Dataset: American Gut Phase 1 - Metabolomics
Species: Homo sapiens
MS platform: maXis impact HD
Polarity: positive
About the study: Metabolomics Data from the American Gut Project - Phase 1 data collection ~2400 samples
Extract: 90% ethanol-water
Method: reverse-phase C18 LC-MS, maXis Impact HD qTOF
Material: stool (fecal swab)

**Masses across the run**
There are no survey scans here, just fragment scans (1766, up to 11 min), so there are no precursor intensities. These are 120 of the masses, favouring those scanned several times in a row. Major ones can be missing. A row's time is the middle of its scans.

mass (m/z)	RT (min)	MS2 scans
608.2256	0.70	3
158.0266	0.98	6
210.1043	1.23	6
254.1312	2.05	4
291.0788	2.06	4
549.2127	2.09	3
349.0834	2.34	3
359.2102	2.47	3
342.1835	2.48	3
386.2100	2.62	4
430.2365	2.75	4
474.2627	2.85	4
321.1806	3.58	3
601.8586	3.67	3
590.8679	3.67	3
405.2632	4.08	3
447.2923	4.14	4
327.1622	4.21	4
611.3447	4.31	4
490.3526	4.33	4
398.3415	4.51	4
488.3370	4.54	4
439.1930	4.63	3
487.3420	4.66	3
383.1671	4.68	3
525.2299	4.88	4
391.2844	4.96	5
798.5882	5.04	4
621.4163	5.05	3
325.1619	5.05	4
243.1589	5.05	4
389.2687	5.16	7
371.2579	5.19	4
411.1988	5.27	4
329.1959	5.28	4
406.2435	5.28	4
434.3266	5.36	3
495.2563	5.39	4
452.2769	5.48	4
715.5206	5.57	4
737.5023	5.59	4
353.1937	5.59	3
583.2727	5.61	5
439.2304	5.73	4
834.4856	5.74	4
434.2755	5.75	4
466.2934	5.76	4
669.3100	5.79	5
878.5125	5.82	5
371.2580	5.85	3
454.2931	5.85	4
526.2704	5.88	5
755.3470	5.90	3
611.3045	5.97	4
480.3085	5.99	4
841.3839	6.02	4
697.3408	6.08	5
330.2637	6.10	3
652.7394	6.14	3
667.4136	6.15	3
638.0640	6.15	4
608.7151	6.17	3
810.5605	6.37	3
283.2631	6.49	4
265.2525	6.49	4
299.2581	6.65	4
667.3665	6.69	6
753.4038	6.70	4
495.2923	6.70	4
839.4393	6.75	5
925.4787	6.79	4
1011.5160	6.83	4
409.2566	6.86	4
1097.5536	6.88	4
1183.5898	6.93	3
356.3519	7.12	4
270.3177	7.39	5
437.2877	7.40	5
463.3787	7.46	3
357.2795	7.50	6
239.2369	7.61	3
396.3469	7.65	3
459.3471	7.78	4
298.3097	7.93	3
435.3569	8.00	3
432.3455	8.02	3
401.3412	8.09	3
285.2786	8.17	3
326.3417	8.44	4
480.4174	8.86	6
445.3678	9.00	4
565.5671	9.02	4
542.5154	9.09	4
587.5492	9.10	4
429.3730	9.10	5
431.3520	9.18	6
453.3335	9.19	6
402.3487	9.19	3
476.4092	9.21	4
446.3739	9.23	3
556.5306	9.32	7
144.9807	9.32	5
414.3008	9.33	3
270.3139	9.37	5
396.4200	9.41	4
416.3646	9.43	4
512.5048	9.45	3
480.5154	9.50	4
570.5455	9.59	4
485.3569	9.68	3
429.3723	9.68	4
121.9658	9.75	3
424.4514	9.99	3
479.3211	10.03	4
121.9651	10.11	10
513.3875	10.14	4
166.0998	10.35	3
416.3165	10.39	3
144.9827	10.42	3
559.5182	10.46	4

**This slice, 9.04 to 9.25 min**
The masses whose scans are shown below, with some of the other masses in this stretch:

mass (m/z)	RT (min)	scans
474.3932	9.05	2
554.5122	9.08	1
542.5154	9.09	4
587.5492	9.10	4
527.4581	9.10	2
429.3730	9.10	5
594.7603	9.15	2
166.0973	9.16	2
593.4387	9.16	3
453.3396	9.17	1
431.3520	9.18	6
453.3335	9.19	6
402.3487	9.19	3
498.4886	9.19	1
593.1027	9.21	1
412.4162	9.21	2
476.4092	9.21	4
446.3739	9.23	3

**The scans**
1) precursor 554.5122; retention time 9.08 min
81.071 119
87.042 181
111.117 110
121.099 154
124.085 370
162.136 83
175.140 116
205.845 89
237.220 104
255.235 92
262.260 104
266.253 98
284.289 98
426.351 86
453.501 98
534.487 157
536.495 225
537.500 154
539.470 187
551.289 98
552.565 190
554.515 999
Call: Ion formula C34H68NO4+; adduct and structure open. This scan alone may not settle the call.

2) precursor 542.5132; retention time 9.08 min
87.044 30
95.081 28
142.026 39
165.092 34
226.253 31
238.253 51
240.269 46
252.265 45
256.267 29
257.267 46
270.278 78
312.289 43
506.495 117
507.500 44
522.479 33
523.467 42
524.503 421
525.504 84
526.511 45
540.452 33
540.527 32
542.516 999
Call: C33H68NO4+; most likely C33H67NO4 as [M+H]+. No structure assigned. (p = 0.91). Likely class: Sphingolipids.
Peak assignments: 87.044 = C4H7O2+ | 226.253 = C15H32N+ | 238.253 = C16H32N+ | 240.269 = C16H34N+ | 270.278 = C17H36NO+ | 312.289 = C19H38NO2+ | 524.503 = C33H66NO3+ loss of H2O | 542.516 = precursor

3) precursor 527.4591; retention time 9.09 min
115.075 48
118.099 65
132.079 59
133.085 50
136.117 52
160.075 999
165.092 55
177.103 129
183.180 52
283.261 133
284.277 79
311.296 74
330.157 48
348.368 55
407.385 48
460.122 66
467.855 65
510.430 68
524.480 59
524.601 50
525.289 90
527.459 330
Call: Tentatively N-lignoceroyl-5-hydroxytryptamide, CCCCCCCCCCCCCCCCCCCCCCCC(=O)NCCc1c[nH]c2ccc(O)cc12 or a related isomer (C34H58N2O2, [M+H]+). (p = 0.69). Likely class: Indoles and derivatives. This scan alone may not settle the call.
Peak assignments: 115.075 = C6H11O2+ | 160.075 = C10H10NO+ | 510.430 = C34H56NO2+ loss of NH3 | 527.459 = precursor
Possible structures for C34H58N2O2 [M+H]+ (probability): N-lignoceroyl-5-hydroxytryptamide, CCCCCCCCCCCCCCCCCCCCCCCC(=O)NCCc1c[nH]c2ccc(O)cc12: 0.47 | other: 0.53

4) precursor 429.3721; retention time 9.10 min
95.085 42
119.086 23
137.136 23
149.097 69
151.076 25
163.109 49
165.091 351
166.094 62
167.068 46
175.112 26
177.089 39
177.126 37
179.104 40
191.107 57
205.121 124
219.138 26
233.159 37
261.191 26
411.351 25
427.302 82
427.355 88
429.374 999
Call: Ion formula C29H49O2+; adduct and structure open.

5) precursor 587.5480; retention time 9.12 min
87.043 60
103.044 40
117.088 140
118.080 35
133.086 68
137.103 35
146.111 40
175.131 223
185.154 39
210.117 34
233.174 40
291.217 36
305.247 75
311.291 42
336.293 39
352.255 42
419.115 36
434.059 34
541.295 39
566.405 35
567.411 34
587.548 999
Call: Best ion formula, uncertain: C36H72N2NaO2+. Another ion of the same compound would help confirm this.

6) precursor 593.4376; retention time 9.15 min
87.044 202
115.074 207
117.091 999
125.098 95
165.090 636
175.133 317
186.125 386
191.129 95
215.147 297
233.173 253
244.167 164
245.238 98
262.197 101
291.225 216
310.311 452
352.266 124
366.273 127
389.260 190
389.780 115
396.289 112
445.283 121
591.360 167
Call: Likely the lipid HexCer 24:1;O3 (C30H57NO9, [M+NH4]+). This scan alone may not settle the call. (p = 0.71).
Peak assignments: 87.044 = C4H7O2+ | 117.091 = C6H13O2+ | 165.090 = C10H13O2+ | 175.133 = C9H19O3+ | 310.311 = C20H40NO+

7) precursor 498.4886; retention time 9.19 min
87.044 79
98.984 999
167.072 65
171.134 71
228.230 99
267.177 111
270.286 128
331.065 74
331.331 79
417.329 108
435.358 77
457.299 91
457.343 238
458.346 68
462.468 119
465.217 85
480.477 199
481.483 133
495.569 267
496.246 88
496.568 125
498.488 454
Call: Ion formula C31H64NO3+; adduct and structure open. This scan alone may not settle the call. Much of the strong signal is not assigned to this ion.

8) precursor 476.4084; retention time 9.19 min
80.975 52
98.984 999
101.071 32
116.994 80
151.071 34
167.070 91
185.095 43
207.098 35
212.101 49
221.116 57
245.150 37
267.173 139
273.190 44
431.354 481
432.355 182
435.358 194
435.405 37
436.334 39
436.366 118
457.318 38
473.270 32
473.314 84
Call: Best ion formula, uncertain: C30H54NO3+. This scan alone may not settle the call. Much of the strong signal is not assigned to this ion.

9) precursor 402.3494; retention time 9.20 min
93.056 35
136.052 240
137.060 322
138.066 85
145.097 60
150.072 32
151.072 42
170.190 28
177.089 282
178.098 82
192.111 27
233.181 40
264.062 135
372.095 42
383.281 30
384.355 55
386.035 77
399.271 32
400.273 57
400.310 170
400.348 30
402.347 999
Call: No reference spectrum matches. Formula: undetermined. Low-mass fragments fit 170.190 C11H24N+, 145.097 C6H13N2O2+.

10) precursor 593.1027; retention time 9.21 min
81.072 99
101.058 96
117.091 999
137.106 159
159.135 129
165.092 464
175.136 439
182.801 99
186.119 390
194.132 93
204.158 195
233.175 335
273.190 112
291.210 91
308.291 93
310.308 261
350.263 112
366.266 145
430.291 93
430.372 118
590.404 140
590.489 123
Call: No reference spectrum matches. Formula: undetermined. Low-mass fragments fit 137.106 C8H13N2+.

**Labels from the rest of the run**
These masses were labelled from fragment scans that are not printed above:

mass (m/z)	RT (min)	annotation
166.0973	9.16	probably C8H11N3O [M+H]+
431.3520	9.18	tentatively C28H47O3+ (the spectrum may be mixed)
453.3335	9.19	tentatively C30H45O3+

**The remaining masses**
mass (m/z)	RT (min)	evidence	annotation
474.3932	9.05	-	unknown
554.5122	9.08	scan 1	probably C34H68NO4+
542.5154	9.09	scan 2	probably C33H67NO4 [M+H]+
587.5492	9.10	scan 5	tentatively C36H72N2NaO2+
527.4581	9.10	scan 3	tentatively N-lignoceroyl-5-hydroxytryptamide or an isomer, C34H58N2O2 [M+H]+
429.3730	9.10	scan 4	probably C29H49O2+
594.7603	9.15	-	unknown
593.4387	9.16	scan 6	likely HexCer 24:1;O3, C30H57NO9 [M+NH4]+
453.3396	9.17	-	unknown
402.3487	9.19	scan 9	unknown
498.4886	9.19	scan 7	probably C31H64NO3+ (the spectrum may be mixed)
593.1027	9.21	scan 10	unknown
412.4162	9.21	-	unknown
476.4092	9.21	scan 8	tentatively C30H54NO3+ (the spectrum may be mixed)
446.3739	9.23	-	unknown